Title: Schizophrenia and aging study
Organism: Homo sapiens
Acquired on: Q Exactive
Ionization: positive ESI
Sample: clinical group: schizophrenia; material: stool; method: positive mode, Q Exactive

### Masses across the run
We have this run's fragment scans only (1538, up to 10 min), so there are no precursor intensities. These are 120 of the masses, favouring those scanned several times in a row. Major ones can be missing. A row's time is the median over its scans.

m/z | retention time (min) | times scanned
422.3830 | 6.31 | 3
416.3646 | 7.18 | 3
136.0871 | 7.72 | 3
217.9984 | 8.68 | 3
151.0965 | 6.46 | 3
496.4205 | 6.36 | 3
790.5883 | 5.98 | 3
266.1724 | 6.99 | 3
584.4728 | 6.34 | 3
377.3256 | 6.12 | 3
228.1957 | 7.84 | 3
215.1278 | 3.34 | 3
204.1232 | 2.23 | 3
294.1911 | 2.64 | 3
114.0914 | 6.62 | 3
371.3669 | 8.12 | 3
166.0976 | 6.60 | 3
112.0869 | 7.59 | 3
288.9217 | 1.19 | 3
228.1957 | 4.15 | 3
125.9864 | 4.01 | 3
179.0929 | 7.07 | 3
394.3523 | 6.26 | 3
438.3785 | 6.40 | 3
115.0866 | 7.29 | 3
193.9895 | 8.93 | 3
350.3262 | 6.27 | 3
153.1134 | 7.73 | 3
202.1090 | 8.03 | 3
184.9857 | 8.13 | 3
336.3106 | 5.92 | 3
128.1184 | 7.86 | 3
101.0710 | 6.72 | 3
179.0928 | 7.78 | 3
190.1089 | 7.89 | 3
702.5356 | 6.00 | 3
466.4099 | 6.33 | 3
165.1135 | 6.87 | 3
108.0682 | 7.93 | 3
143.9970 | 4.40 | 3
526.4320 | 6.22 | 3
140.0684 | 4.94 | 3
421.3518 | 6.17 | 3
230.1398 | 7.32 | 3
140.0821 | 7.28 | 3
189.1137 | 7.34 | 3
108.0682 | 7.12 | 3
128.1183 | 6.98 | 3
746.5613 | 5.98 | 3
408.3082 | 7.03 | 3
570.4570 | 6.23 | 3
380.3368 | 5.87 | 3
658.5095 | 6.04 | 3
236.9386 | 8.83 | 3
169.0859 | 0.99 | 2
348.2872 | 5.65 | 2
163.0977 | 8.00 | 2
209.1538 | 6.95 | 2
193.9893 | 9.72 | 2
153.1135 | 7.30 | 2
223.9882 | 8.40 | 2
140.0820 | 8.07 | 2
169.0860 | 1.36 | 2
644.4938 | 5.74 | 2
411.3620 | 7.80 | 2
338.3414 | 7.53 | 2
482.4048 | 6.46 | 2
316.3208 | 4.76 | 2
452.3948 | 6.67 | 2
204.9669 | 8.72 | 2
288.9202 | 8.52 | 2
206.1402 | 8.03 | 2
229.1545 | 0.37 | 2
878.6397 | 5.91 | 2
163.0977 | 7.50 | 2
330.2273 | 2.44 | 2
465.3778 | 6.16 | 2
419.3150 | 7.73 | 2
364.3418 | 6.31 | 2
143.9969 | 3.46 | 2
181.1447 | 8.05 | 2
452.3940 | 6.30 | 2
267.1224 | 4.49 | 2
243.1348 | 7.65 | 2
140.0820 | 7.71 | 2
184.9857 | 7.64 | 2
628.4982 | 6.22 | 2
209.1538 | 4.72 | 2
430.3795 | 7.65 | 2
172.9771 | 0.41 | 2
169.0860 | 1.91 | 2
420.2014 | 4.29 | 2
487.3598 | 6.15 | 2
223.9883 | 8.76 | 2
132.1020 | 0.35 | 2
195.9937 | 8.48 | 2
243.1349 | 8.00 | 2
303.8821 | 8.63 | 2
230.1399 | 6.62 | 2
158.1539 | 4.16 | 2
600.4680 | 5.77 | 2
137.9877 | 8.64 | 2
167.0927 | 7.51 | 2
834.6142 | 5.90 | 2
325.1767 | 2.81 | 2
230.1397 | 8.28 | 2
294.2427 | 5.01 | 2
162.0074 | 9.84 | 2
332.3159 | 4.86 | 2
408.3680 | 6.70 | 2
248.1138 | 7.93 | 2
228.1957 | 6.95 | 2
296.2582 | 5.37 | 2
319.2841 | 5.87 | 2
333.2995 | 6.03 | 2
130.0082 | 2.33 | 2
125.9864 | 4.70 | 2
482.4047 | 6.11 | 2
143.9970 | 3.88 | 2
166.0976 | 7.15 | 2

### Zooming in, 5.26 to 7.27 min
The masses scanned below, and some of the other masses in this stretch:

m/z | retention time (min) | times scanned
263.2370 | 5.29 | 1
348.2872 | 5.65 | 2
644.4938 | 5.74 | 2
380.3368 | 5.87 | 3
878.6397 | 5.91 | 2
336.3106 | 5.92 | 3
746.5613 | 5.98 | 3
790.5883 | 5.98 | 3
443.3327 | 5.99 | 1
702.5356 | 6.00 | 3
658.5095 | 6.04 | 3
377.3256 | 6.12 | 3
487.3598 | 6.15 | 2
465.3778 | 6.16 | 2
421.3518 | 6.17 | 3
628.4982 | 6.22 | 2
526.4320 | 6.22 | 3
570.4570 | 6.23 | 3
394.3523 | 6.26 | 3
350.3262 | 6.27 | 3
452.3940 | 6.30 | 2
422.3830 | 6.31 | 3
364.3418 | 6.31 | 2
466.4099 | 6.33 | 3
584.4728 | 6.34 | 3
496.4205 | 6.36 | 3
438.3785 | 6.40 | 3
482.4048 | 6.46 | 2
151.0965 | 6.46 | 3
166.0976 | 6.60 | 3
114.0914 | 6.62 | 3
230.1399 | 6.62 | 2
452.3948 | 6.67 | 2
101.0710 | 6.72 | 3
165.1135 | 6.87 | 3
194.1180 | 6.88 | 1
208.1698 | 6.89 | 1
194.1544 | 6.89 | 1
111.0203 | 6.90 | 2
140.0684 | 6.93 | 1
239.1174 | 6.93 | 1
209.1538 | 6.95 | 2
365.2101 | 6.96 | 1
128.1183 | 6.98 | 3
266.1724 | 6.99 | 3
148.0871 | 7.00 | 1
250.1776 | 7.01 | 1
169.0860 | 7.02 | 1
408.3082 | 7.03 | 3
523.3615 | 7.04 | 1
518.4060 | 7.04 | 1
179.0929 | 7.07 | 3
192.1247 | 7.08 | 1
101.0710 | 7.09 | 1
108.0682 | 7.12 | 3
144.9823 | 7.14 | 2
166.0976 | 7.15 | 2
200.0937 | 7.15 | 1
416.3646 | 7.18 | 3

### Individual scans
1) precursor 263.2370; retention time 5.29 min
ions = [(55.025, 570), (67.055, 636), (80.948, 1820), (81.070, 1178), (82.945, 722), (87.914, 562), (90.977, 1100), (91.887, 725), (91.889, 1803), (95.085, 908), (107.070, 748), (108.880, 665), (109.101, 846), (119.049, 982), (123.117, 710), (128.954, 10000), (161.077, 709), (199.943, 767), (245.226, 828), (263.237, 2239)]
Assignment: Best ion formula, uncertain: C18H31O+. Some main peaks are unassigned, so the spectrum may be mixed.

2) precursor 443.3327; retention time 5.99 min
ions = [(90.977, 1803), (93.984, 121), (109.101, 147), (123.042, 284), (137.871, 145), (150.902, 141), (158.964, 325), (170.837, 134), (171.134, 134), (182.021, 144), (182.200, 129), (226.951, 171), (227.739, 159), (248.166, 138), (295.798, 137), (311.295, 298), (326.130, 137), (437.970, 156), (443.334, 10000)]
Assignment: Best ion formula, uncertain: C23H48NaO6+. Another ion of the same compound would help confirm this.

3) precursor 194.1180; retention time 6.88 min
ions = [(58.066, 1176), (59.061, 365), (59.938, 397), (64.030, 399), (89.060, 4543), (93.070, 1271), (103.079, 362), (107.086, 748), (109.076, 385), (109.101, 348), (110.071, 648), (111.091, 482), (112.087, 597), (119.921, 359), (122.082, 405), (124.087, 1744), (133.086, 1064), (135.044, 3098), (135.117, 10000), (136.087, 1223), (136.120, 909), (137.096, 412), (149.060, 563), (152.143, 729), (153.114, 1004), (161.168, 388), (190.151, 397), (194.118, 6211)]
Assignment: Ion C11H16NO2+, likely [M+H]+ of C11H15NO2; structure open. This scan alone may not settle the call.
Peak formulas, by exact mass: 58.066 C3H8N+; 93.070 C7H9+; 107.086 C8H11+ (loss of C3H5NO2); 135.044 C8H7O2+ (loss of C3H9N); 135.117 C10H15+ (loss of CHNO2); 137.096 C9H13O+ (loss of C2H3NO); 149.060 C9H9O2+ (loss of C2H7N); 194.118 C11H16NO2+ (precursor)

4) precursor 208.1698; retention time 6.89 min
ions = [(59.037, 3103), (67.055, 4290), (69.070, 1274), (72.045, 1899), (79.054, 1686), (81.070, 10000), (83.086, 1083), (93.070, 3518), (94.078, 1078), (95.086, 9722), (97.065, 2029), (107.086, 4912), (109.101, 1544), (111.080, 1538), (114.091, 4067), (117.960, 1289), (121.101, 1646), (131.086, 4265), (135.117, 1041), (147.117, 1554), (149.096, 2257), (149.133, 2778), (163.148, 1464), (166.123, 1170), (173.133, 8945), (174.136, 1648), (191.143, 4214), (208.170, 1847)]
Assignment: Tentatively the lipid FA 13:3 amide (C13H21NO, [M+H]+).
Peak formulas, by exact mass: 67.055 C5H7+; 69.070 C5H9+; 72.045 C3H6NO+; 79.054 C6H7+; 81.070 C6H9+; 83.086 C6H11+; 93.070 C7H9+; 95.086 C7H11+; 97.065 C6H9O+; 107.086 C8H11+; 109.101 C8H13+ (loss of C5H9NO); 111.080 C7H11O+ (loss of C6H11N); 114.091 C6H12NO+ (loss of C7H10); 121.101 C9H13+ (loss of C4H9NO); 131.086 C10H11+; 135.117 C10H15+ (loss of C3H7NO); 147.117 C11H15+ (loss of C2H7NO); 149.096 C10H13O+ (loss of C3H9N); 149.133 C11H17+ (loss of C2H5NO); 163.148 C12H19+ (loss of CH3NO); 166.123 C10H16NO+ (loss of C3H6); 173.133 C13H17+ (loss of H2O + NH3); 191.143 C13H19O+ (loss of NH3); 208.170 C13H22NO+ (precursor)

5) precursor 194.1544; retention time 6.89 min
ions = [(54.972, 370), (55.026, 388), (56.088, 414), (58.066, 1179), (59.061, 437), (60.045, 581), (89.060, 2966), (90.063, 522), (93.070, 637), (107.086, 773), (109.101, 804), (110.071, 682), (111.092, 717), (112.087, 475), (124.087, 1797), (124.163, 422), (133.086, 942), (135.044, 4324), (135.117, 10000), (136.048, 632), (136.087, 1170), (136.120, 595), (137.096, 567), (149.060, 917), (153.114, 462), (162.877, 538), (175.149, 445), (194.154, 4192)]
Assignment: Ion C12H20NO+, likely [M+H]+ of C12H19NO; structure open. This scan alone may not settle the call.
Peak formulas, by exact mass: 58.066 C3H8N+; 60.045 C2H6NO+; 93.070 C7H9+; 107.086 C8H11+ (loss of C4H9NO); 109.101 C8H13+ (loss of C4H7NO); 135.117 C10H15+ (loss of C2H5NO); 137.096 C9H13O+ (loss of C3H7N); 194.154 C12H20NO+ (precursor)

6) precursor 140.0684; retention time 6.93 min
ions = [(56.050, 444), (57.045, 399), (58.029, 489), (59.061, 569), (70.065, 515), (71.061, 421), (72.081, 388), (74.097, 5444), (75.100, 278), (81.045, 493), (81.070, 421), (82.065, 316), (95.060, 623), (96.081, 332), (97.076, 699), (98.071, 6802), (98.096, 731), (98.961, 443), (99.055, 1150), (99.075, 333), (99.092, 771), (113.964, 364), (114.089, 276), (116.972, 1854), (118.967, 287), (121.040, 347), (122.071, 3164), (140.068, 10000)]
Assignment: Low-mass fragments fit 99.055 C4H7N2O+, 98.071 C4H8N3+, 95.060 C5H7N2+, 81.045 C4H5N2+, 72.081 C4H10N+, 71.061 C3H7N2+, 70.065 C4H8N+, 59.061 C2H7N2+, 58.029 C2H4NO+, 56.050 C3H6N+.

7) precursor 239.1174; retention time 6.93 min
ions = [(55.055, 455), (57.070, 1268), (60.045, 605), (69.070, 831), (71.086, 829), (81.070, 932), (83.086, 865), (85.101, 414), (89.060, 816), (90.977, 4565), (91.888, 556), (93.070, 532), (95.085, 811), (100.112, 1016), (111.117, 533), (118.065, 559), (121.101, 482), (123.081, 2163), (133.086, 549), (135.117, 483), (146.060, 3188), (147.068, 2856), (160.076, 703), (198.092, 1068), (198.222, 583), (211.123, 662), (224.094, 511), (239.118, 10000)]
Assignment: Best ion formula, uncertain: C15H15N2O+. This spectrum alone may not be enough to confirm it.
Peak formulas, by exact mass: 55.055 C4H7+; 57.070 C4H9+; 60.045 C2H6NO+; 69.070 C5H9+; 81.070 C6H9+; 93.070 C7H9+; 95.085 C7H11+; 118.065 C8H8N+; 123.081 C8H11O+; 146.060 C9H8NO+ (loss of C6H7N); 147.068 C9H9NO+•; 160.076 C10H10NO+ (loss of C5H5N); 198.092 C13H12NO+ (loss of C2H3N); 211.123 C14H15N2+ (loss of CO); 224.094 C14H12N2O+•; 239.118 C15H15N2O+ (precursor)

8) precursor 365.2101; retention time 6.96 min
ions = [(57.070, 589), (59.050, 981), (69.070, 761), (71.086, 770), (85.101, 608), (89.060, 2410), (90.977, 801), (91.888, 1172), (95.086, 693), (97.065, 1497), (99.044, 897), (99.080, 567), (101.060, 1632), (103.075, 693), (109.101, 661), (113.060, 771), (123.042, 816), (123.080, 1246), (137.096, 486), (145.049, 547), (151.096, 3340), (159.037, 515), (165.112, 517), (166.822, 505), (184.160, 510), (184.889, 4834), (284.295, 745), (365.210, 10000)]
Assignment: Low-mass fragments fit 151.096 C6H15O4+, 137.096 C9H13O+, 123.080 C8H11O+, 113.060 C6H9O2+, 109.101 C8H13+, 103.075 C5H11O2+, 101.060 C5H9O2+, 99.080 C6H11O+, 99.044 C5H7O2+, 97.065 C6H9O+, 95.086 C7H11+, 89.060 C4H9O2+, 85.101 C6H13+, 71.086 C5H11+, 69.070 C5H9+, 59.050 C3H7O+, 57.070 C4H9+. Possible markers: 89.060 (polyethylene glycol unit).

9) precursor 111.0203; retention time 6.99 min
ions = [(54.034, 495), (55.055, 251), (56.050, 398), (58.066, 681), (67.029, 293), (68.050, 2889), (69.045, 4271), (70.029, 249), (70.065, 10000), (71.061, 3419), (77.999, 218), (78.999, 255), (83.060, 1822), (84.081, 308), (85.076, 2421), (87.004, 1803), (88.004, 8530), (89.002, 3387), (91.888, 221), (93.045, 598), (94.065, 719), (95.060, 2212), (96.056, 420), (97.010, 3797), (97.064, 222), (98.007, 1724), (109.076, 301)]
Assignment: Unknown.

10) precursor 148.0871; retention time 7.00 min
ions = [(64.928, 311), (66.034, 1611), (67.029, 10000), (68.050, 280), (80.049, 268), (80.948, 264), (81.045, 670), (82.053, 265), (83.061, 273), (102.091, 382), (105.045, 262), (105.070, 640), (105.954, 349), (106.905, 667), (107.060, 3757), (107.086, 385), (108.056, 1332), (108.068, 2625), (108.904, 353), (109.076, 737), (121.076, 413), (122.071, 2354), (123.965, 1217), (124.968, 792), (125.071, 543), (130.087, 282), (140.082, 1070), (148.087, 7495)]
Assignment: Best ion formula, uncertain: C8H10N3+.
Peak formulas, by exact mass: 66.034 C4H4N+ (loss of C4H6N2); 67.029 C3H3N2+ (loss of C5H7N); 81.045 C4H5N2+ (loss of C4H5N); 107.060 C6H7N2+ (loss of C2H3N); 108.056 C5H6N3+ (loss of C3H4); 108.068 C6H8N2+•; 109.076 C6H9N2+ (loss of C2HN); 121.076 C7H9N2+ (loss of HCN); 122.071 C6H8N3+ (loss of C2H2); 148.087 C8H10N3+ (precursor)

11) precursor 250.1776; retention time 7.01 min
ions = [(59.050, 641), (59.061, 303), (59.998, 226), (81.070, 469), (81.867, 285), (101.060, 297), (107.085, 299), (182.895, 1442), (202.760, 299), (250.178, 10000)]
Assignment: The ion is C13H25NNaO2+. Another ion of the same compound would help confirm this.

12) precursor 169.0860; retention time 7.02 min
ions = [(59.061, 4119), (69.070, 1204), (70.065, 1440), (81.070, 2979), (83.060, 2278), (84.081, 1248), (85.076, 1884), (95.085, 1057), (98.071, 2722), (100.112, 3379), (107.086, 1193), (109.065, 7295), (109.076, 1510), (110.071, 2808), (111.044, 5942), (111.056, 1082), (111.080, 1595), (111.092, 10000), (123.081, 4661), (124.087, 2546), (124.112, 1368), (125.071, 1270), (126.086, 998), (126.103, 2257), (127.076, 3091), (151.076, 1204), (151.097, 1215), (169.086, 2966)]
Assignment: Losses from the precursor: H2O to 151.076, C2H2O to 127.076, CH2O2 to 123.081, C2H4O2 to 109.065. Low-mass fragments fit 151.076 C9H11O2+, 127.076 C7H11O2+, 125.071 C6H9N2O+, 124.087 C6H10N3+, 123.081 C8H11O+, 111.092 C6H11N2+, 111.080 C7H11O+, 111.056 C5H7N2O+, 111.044 C6H7O2+, 110.071 C5H8N3+, 109.076 C6H9N2+, 109.065 C7H9O+, 107.086 C8H11+, 98.071 C4H8N3+, 95.085 C7H11+, 81.070 C6H9+, 69.070 C5H9+, 59.061 C2H7N2+. Possible markers: 110.071 (histidine immonium).

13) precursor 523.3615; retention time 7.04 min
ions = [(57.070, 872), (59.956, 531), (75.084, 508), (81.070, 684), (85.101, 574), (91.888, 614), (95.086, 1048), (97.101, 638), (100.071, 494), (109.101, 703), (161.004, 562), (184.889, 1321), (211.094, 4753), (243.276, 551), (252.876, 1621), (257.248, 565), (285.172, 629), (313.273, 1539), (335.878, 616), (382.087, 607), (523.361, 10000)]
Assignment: Best ion formula, uncertain: C28H52NaO7+.
Peak formulas, by exact mass: 57.070 C4H9+; 81.070 C6H9+; 85.101 C6H13+; 95.086 C7H11+; 97.101 C7H13+; 109.101 C8H13+; 211.094 C9H16NaO4+; 257.248 C16H33O2+; 313.273 C19H37O3+; 523.361 C28H52NaO7+ (precursor)

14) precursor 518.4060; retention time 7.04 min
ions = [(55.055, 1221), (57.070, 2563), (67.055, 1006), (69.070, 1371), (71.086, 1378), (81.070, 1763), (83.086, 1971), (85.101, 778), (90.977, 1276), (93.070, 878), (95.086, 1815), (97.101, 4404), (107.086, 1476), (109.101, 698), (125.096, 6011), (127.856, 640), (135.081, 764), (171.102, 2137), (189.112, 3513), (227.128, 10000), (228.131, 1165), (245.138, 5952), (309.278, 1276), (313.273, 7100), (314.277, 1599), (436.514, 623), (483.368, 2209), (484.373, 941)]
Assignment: Best ion formula, uncertain: C28H56NO7+.
Peak formulas, by exact mass: 55.055 C4H7+; 57.070 C4H9+; 67.055 C5H7+; 69.070 C5H9+; 71.086 C5H11+; 81.070 C6H9+; 83.086 C6H11+; 85.101 C6H13+; 93.070 C7H9+; 95.086 C7H11+; 97.101 C7H13+; 107.086 C8H11+; 109.101 C8H13+; 125.096 C8H13O+; 135.081 C9H11O+; 171.102 C9H15O3+; 189.112 C9H17O4+; 227.128 C12H19O4+; 245.138 C12H21O5+; 309.278 C20H37O2+; 313.273 C19H37O3+; 483.368 C28H51O6+ (loss of H2O + NH3)

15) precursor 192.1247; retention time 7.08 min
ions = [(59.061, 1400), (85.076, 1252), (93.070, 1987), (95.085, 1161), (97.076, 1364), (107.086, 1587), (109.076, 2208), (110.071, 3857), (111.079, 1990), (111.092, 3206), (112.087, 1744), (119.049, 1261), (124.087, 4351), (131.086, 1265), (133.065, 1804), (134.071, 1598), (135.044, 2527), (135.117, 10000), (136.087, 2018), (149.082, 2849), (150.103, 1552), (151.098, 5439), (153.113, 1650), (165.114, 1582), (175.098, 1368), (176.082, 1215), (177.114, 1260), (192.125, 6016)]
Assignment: Best ion formula, uncertain: C9H14N5+.
Peak formulas, by exact mass: 59.061 C2H7N2+; 85.076 C4H9N2+; 97.076 C5H9N2+ (loss of C4H5N3); 109.076 C6H9N2+ (loss of C3H5N3); 110.071 C5H8N3+ (loss of C4H6N2); 111.092 C6H11N2+ (loss of C3H3N3); 112.087 C5H10N3+ (loss of C4H4N2); 124.087 C6H10N3+ (loss of C3H4N2); 134.071 C7H8N3+ (loss of C2H6N2); 136.087 C7H10N3+ (loss of C2H4N2); 149.082 C7H9N4+ (loss of C2H5N); 150.103 C8H12N3+ (loss of CH2N2); 151.098 C7H11N4+ (loss of C2H3N); 153.113 C7H13N4+ (loss of C2HN); 165.114 C8H13N4+ (loss of HCN); 175.098 C9H11N4+ (loss of NH3); 192.125 C9H14N5+ (precursor)

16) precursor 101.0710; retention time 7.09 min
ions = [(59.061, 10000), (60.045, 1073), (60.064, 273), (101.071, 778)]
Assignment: Ion C4H9N2O+, likely [M+H]+ of C4H8N2O; structure open. Class: Carboxylic acids and derivatives.
Peak formulas, by exact mass: 59.061 C2H7N2+ (loss of C2H2O); 60.045 C2H6NO+ (loss of C2H3N); 101.071 C4H9N2O+ (precursor)
Ranked candidates for C4H8N2O [M+H]+: N-(1-aminoethylidene)acetamide, CC(=O)N=C(C)N: 0.20; N-(methyliminomethyl)acetamide, CN=CNC(C)=O: 0.05; not listed: 0.75

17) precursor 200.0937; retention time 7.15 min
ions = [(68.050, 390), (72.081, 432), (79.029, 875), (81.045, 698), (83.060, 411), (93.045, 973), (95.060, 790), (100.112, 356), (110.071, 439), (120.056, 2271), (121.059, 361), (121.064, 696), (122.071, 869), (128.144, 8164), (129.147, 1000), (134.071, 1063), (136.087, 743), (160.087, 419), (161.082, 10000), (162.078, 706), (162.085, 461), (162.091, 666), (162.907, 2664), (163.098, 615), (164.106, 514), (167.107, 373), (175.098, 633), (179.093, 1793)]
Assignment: Low-mass fragments fit 136.087 C7H10N3+, 122.071 C6H8N3+, 120.056 C6H6N3+, 95.060 C5H7N2+, 93.045 C5H5N2+, 81.045 C4H5N2+, 79.029 C4H3N2+.

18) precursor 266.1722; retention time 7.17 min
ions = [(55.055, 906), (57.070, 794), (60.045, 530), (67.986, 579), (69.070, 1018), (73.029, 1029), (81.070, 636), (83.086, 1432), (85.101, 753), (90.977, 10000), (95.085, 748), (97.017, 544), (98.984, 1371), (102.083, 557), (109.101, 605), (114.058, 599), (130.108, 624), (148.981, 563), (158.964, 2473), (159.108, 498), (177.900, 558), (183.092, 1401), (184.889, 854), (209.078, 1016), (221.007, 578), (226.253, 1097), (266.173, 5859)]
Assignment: Best ion formula, uncertain: C13H25NNaO3+. Another ion of the same compound would help confirm this. Some main peaks are unassigned, so the spectrum may be mixed.

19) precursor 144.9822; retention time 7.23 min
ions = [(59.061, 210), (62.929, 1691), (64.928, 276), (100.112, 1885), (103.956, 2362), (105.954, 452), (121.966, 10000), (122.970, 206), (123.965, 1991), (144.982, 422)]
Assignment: Likely inorganic or metal-containing ion.

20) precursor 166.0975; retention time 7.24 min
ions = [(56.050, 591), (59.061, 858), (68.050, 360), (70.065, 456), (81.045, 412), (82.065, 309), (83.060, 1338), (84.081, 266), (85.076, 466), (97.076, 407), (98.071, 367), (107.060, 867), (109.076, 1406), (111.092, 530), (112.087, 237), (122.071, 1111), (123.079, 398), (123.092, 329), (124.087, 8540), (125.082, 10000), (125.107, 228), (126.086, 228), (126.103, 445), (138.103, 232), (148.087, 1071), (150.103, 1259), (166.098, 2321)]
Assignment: Ion C8H12N3O+, likely [M+H]+ of C8H11N3O; structure open. This scan alone may not settle the call.
Peak formulas, by exact mass: 56.050 C3H6N+; 59.061 C2H7N2+; 70.065 C4H8N+ (loss of C4H4N2O); 81.045 C4H5N2+ (loss of C4H7NO); 83.060 C4H7N2+ (loss of C4H5NO); 85.076 C4H9N2+ (loss of C4H3NO); 97.076 C5H9N2+ (loss of C3H3NO); 107.060 C6H7N2+ (loss of C2H5NO); 109.076 C6H9N2+ (loss of C2H3NO); 111.092 C6H11N2+ (loss of C2HNO); 122.071 C6H8N3+ (loss of C2H4O); 124.087 C6H10N3+ (loss of C2H2O); 148.087 C8H10N3+ (loss of H2O); 166.098 C8H12N3O+ (precursor)
Ranked candidates for C8H11N3O [M+H]+: N-(2,5-dimethylpyrimidin-4-yl)acetamide, CC(=O)Nc1nc(C)ncc1C (in silico): 0.08; CC(=O)Nc1cnc(C)nc1C (in silico): 0.04; CC(=O)Nc1nc(C)cnc1C (in silico): 0.03; not listed: 0.85

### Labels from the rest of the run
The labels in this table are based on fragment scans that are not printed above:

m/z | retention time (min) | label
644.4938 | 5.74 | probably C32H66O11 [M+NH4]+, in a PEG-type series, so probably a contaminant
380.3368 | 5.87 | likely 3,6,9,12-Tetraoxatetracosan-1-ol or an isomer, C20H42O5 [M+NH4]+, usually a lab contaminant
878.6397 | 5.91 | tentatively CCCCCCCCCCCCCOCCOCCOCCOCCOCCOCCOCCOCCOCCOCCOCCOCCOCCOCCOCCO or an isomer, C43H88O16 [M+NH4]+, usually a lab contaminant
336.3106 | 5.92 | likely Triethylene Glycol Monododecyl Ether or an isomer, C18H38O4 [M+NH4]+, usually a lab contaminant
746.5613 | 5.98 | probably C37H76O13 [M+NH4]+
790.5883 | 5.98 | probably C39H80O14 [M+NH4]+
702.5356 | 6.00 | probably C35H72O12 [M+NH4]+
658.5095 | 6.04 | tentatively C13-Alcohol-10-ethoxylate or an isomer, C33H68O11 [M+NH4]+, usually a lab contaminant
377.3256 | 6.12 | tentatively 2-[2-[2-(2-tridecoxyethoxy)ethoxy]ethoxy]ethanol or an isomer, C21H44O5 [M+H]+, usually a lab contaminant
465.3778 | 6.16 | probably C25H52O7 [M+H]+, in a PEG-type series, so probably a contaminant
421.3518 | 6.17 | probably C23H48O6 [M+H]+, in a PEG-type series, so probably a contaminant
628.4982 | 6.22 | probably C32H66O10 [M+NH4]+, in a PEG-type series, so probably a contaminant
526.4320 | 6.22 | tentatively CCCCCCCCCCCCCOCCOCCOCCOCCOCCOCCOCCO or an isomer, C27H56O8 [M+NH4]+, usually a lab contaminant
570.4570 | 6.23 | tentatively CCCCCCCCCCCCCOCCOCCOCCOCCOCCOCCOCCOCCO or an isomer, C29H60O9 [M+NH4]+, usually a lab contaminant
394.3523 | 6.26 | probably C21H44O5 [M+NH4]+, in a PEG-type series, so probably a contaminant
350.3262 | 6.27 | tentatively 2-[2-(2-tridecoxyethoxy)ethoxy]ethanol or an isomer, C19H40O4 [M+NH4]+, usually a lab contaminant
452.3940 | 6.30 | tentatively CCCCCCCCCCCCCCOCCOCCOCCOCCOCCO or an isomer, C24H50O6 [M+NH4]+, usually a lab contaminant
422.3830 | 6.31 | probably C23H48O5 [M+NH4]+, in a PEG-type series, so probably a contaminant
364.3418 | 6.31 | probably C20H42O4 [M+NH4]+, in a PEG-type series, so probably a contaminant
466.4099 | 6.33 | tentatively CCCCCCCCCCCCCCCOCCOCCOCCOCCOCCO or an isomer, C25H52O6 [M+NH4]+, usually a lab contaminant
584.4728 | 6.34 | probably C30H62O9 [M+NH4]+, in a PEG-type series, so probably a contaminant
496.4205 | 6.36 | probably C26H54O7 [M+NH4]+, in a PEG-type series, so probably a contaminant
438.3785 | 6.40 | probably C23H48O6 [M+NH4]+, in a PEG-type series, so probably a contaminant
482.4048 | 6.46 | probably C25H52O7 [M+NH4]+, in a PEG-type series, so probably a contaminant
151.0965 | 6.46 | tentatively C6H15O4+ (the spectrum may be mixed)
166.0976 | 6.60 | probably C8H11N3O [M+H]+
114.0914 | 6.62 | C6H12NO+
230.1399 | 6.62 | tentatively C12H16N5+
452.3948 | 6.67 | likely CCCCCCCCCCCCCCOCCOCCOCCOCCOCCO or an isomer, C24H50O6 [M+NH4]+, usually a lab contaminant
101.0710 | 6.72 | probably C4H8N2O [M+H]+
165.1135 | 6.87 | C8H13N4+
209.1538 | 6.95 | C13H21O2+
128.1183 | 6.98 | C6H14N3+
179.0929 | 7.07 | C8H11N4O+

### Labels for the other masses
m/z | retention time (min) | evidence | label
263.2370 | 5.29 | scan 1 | tentatively C18H31O+ (the spectrum may be mixed)
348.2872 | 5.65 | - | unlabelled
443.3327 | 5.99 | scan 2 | tentatively C23H48NaO6+
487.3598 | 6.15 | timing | probably [M+Na]+ of the molecule that gives 465.3778 (C25H52O7), in a PEG-type series, so probably a contaminant
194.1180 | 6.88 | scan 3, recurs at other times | probably C11H15NO2 [M+H]+ (perhaps background, or a peak's tail)
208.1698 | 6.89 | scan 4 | tentatively FA 13:3 amide, C13H21NO [M+H]+
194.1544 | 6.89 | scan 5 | probably C12H19NO [M+H]+
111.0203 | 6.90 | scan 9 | unlabelled
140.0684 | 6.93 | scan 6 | unlabelled
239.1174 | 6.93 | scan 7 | tentatively C15H15N2O+
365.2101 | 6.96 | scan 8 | unlabelled
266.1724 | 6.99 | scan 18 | tentatively C13H25NNaO3+ (the spectrum may be mixed)
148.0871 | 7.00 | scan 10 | tentatively C8H10N3+
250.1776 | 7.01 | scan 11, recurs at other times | probably C13H25NNaO2+ (perhaps background, or a peak's tail)
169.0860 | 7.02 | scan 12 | unlabelled
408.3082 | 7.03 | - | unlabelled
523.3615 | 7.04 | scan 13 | tentatively C28H52NaO7+
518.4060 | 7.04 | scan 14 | tentatively C28H56NO7+
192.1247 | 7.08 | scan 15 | tentatively C9H14N5+
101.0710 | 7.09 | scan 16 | probably C4H8N2O [M+H]+
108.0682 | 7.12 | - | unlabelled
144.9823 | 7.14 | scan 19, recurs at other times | probably an inorganic or metal-containing ion (perhaps background, or a peak's tail)
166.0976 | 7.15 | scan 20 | probably C8H11N3O [M+H]+
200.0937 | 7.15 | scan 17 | unlabelled
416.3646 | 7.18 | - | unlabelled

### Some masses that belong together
- At 6.16 min, 2 masses probably come from one molecule, C25H52O7, in a PEG-type series, so probably a contaminant: 465.3778 [M+H]+ and 487.3598 [M+Na]+.